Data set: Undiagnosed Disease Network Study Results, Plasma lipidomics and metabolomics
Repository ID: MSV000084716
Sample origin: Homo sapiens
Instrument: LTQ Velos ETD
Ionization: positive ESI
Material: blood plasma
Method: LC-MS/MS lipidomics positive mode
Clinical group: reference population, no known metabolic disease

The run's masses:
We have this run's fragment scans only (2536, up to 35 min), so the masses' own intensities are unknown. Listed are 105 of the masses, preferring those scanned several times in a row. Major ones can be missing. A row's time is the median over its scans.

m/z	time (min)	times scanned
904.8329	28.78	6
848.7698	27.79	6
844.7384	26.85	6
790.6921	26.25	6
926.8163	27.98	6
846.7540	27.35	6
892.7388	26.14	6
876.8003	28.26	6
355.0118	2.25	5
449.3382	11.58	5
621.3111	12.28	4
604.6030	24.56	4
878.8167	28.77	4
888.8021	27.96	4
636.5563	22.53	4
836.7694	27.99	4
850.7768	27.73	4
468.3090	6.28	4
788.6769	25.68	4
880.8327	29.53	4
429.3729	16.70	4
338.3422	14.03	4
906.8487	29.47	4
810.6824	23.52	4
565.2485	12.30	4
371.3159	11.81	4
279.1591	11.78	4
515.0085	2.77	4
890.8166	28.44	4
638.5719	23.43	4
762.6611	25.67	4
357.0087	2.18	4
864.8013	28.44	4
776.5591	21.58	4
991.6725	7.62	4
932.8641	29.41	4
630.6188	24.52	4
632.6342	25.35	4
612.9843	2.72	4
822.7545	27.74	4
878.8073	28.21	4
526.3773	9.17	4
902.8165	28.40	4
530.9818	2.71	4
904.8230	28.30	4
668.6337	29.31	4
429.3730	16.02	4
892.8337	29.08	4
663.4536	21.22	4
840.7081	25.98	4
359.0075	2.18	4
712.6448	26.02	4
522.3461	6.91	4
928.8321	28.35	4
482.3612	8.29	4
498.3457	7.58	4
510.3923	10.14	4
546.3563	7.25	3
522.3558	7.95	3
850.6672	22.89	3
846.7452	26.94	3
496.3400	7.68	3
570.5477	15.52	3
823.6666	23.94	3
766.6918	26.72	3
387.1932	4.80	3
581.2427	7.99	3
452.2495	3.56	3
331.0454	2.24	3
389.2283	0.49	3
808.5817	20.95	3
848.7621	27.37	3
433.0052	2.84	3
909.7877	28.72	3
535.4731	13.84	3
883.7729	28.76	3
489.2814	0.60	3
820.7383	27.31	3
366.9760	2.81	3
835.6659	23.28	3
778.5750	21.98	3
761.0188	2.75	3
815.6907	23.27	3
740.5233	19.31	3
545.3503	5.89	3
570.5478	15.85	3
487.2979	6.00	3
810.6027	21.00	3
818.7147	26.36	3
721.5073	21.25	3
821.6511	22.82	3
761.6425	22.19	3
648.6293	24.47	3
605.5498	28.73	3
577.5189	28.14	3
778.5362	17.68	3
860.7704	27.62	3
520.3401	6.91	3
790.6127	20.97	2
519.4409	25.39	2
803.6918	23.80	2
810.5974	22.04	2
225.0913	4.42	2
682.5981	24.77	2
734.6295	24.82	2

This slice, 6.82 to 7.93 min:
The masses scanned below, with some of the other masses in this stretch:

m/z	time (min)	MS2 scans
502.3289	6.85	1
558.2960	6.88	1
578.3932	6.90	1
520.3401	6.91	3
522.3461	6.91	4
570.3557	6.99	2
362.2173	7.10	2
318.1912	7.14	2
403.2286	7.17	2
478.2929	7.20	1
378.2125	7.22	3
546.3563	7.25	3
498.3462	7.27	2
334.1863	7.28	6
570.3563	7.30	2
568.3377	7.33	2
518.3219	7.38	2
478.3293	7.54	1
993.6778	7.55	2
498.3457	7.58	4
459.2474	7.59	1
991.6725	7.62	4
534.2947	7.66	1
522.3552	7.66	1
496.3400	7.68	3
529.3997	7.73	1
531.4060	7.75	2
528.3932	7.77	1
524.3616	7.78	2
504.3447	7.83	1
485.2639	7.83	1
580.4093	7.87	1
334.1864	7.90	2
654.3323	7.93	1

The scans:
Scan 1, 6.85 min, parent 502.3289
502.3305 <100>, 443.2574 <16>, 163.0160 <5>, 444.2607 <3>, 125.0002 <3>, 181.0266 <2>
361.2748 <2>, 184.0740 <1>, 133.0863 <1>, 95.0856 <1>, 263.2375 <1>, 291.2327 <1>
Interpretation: Tentative composition C26H49NO6P+.
Annotated peaks: 125.0002 = C2H6O4P+; 163.0160 = C5H8O4P+; 181.0266 = C5H10O5P+; 184.0740 = C5H15NO4P+; 361.2748 = C23H37O3+; 443.2574 = C23H40O6P+; 502.3305 = C26H49NO6P+ precursor

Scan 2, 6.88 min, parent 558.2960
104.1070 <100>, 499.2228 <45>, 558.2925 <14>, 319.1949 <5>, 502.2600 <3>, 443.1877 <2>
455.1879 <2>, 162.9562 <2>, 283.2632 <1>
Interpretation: Likely the lipid LPC 18:2 (C26H50NO7P, [M+K]+). Another ion of the same compound would help confirm this.
Annotated peaks: 104.1070 = C5H14NO+; 499.2228 = C23H41KO7P+; 558.2925 = C26H50KNO7P+ precursor

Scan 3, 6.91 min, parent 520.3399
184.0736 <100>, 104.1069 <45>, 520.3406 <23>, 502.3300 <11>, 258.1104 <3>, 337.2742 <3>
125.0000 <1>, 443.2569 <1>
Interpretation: Comes out with scan 2, and together they fit one molecule, C26H50NO7P, as [M+K]+ there and [M+H]+ here. Fragments are those of a lysophosphatidylcholine. Mass fits LPC 18:2, C26H50NO7P, as [M+H]+.
Annotated peaks: 104.1069 = C5H14NO+; 184.0736 = C5H15NO4P+; 502.3300 = C26H49NO6P+; 520.3406 = C26H51NO7P+ precursor

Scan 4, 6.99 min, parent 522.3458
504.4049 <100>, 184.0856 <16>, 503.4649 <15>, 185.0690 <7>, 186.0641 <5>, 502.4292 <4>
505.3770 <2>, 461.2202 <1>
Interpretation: Tentative composition C26H51NO7P+. The selected precursor is its M+2 isotope peak.

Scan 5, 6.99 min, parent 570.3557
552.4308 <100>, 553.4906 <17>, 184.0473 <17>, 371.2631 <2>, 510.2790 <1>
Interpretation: Tentative composition C30H53NO7P+. This scan alone may not settle the call. Some main peaks are unassigned, so the spectrum may be mixed.

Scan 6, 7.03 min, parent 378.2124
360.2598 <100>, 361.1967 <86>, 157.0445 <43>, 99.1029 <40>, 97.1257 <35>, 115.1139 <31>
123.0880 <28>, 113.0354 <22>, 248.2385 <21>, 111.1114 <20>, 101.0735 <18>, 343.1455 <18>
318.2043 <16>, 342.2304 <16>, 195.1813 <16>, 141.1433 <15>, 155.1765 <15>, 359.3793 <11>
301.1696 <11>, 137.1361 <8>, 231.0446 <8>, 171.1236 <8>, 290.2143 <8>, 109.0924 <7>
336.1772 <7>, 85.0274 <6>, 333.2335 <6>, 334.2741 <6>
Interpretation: Tentative composition C17H32NO8+. This scan alone may not settle the call.

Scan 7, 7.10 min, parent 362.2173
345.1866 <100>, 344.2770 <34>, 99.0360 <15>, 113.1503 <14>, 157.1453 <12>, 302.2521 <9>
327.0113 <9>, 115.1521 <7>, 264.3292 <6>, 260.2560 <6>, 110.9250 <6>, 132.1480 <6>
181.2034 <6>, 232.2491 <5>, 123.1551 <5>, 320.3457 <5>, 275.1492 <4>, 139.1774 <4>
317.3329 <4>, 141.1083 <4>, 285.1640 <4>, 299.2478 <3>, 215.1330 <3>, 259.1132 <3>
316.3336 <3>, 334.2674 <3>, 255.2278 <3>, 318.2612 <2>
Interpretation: The ion is C17H32NO7+. This scan alone may not settle the call.

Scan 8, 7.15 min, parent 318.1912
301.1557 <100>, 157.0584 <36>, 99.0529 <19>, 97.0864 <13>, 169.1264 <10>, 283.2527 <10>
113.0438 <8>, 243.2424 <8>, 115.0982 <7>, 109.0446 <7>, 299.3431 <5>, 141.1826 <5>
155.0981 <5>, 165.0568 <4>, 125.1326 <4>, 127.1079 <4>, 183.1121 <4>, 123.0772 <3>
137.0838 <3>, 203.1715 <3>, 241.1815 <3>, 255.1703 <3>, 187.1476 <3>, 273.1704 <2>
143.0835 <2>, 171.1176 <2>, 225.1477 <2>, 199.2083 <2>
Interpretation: The ion is C15H28NO6+. This scan alone may not settle the call.

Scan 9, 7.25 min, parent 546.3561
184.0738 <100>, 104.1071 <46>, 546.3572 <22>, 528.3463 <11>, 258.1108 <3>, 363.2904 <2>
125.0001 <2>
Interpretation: Fragments are those of a lysophosphatidylcholine. Mass fits LPC 20:3, C28H52NO7P, as [M+H]+.
Annotated peaks: 104.1071 = C5H14NO+; 184.0738 = C5H15NO4P+; 528.3463 = C28H51NO6P+; 546.3572 = C28H53NO7P+ precursor

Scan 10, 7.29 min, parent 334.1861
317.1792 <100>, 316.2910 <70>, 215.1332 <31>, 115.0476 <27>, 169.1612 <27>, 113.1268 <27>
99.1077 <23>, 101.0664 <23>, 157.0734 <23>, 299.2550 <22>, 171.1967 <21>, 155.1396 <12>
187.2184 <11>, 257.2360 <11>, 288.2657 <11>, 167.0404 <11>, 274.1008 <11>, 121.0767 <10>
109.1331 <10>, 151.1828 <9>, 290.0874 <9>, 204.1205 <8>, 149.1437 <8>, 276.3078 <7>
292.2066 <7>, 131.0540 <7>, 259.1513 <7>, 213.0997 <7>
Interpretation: The ion is C15H28NO7+. This scan alone may not settle the call.

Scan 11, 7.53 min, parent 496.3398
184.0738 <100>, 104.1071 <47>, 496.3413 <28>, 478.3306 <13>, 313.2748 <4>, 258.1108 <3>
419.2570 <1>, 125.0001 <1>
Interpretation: Level 3: LPC 16:0 | C24H50NO7P | [M+H]+. Branching and the place of the chain on the backbone are not determined.
Annotated peaks: 104.1071 = C5H14NO+; 184.0738 = C5H15NO4P+; 478.3306 = C24H49NO6P+; 496.3413 = C24H51NO7P+ precursor

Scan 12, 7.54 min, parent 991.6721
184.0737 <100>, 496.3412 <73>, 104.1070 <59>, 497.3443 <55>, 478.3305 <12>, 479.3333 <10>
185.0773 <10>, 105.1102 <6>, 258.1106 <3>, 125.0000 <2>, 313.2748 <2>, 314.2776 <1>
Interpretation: Elutes with scan 11, and together they fit one molecule, C24H50NO7P, as [M+H]+ there and [2M+H]+ here. So this ion is probably C48H101N2O14P2+.
Annotated peaks: 104.1070 = C5H14NO+; 184.0737 = C5H15NO4P+

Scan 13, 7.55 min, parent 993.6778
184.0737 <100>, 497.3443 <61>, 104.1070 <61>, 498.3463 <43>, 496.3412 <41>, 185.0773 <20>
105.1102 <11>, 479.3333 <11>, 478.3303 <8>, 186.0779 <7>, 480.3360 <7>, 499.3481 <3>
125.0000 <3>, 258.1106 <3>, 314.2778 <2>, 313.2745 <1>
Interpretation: Tentative composition C48H101N2O14P2+. The selected precursor is its M+2 isotope peak.

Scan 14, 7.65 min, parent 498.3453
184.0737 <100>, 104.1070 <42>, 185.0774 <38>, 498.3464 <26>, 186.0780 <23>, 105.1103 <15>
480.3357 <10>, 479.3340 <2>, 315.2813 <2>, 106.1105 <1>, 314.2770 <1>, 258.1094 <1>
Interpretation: Tentative composition C24H51NO7P+. The selected precursor is its M+2 isotope peak.

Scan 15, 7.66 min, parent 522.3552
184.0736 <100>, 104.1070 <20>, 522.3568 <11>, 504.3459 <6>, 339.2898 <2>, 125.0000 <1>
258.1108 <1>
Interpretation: Fragments are those of a lysophosphatidylcholine. Mass fits LPC 18:1, C26H52NO7P, as [M+H]+.
Annotated peaks: 104.1070 = C5H14NO+; 184.0736 = C5H15NO4P+; 504.3459 = C26H51NO6P+; 522.3568 = C26H53NO7P+ precursor

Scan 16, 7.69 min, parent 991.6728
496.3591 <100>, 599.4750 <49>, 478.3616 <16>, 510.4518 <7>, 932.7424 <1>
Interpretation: Comes out with scan 11, and the two masses fit one molecule, C24H50NO7P, as [M+H]+ there and [2M+H]+ here. The ion is then C48H101N2O14P2+.
Annotated peaks: 496.3591 = C35H46NO+; 510.4518 = C31H60NO4+; 599.4750 = C30H68N2O7P+

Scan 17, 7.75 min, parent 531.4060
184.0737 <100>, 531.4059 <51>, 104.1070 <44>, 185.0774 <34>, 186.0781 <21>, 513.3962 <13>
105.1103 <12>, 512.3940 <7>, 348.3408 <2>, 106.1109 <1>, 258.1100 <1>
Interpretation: Neutral losses: H2O to 513.3962. Fragments with one fitting formula: 104.1070 C5H14NO+.

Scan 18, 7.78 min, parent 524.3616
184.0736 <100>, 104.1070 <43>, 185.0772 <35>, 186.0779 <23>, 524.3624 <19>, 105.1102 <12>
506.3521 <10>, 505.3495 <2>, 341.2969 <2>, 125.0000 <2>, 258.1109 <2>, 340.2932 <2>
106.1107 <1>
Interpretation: The ion is C26H53NO7P+. The selected precursor is its M+2 isotope peak.

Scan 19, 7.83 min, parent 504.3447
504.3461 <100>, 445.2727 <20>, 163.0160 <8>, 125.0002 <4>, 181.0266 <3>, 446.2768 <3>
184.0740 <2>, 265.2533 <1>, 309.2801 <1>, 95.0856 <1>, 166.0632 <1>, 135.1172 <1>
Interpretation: [M+H]+ of LPC O-18:3, C26H50NO6P.
Annotated peaks: 125.0002 = C2H6O4P+; 163.0160 = C5H8O4P+; 181.0266 = C5H10O5P+; 184.0740 = C5H15NO4P+; 265.2533 = C18H33O+; 309.2801 = C20H37O2+; 445.2727 = C23H42O6P+; 504.3461 = C26H51NO6P+ precursor

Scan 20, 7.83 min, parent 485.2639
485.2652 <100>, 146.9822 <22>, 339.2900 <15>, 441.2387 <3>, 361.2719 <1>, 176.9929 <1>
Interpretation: Ion C23H43NaO7P+, likely [M+Na]+ of C23H43O7P; structure open. Class: Glycerophospholipids.
Annotated peaks: 146.9822 = C2H5NaO4P+; 339.2900 = C21H39O3+; 361.2719 = C21H38NaO3+; 441.2387 = C21H39NaO6P+; 485.2652 = C23H43NaO7P+ precursor
Candidates for C23H43O7P [M+Na]+, with the chance of each: CCCCCCCCC=CCCCCCCCC(=O)OCC(O)COP1(=O)OCCO1 (in silico), p=0.17; C=COP(=O)(O)OCC(O)COC(=O)CCCCCCCC=CCCCCCCCC (in silico), p=0.03; something else, p=0.80

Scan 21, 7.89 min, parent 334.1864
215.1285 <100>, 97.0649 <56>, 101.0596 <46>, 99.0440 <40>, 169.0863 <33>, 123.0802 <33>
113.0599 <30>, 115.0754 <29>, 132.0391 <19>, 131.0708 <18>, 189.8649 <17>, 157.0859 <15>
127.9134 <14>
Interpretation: The ion is C15H28NO7+. This scan alone may not settle the call.
Annotated peaks: 97.0649 = C6H9O+; 99.0440 = C5H7O2+; 101.0596 = C5H9O2+; 113.0599 = C6H9O2+; 115.0754 = C6H11O2+; 123.0802 = C8H11O+; 131.0708 = C6H11O3+; 157.0859 = C8H13O3+; 169.0863 = C9H13O3+; 215.1285 = C11H19O4+

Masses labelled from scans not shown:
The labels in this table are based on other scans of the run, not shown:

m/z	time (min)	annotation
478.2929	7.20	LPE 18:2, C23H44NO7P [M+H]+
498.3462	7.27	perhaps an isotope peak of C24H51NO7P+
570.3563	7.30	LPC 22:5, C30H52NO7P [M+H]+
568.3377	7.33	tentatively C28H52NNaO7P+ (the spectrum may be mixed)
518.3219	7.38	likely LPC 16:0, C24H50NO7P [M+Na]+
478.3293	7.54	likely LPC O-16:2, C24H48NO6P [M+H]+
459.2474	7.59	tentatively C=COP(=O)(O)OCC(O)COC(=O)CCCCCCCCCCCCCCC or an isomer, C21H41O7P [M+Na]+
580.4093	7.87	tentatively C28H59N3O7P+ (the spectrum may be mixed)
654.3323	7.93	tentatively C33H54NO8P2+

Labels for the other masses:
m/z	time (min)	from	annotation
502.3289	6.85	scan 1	tentatively C26H49NO6P+
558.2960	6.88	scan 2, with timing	probably [M+K]+ of the molecule that gives 520.3401 (LPC 18:2)
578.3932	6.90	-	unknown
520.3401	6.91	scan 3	LPC 18:2, C26H50NO7P [M+H]+
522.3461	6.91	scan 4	perhaps an isotope peak of C26H51NO7P+
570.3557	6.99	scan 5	tentatively C30H53NO7P+ (the spectrum may be mixed)
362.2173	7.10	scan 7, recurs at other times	probably C17H32NO7+ (perhaps background, or a peak's tail)
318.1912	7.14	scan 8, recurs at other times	probably C15H28NO6+ (perhaps background, or a peak's tail)
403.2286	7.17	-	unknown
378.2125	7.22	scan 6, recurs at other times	tentatively C17H32NO8+ (perhaps background, or a peak's tail)
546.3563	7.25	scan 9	LPC 20:3, C28H52NO7P [M+H]+
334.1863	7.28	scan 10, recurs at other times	probably C15H28NO7+ (perhaps background, or a peak's tail)
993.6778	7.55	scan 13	perhaps an isotope peak of C48H101N2O14P2+
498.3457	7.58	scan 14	perhaps an isotope peak of C24H51NO7P+
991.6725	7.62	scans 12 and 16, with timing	probably [2M+H]+ of the molecule that gives 496.3400 (LPC 16:0)
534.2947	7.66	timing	probably [M+K]+ of the molecule that gives 496.3400 (LPC 16:0)
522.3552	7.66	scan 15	LPC 18:1, C26H52NO7P [M+H]+
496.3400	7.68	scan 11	LPC 16:0, C24H50NO7P [M+H]+
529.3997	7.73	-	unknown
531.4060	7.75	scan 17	unknown
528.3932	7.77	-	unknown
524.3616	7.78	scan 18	perhaps an isotope peak of C26H53NO7P+
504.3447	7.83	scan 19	LPC O-18:3, C26H50NO6P [M+H]+
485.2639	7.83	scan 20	probably C23H43O7P [M+Na]+
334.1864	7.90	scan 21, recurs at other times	probably C15H28NO7+ (perhaps background, or a peak's tail)

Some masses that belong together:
- At 6.91 min, 2 masses probably come from one molecule, LPC 18:2 (C26H50NO7P): 520.3401 [M+H]+ and 558.2960 [M+K]+.
- At 7.68 min, 3 masses probably come from one molecule, LPC 16:0 (C24H50NO7P): 496.3400 [M+H]+, 534.2947 [M+K]+ and 991.6725 [2M+H]+.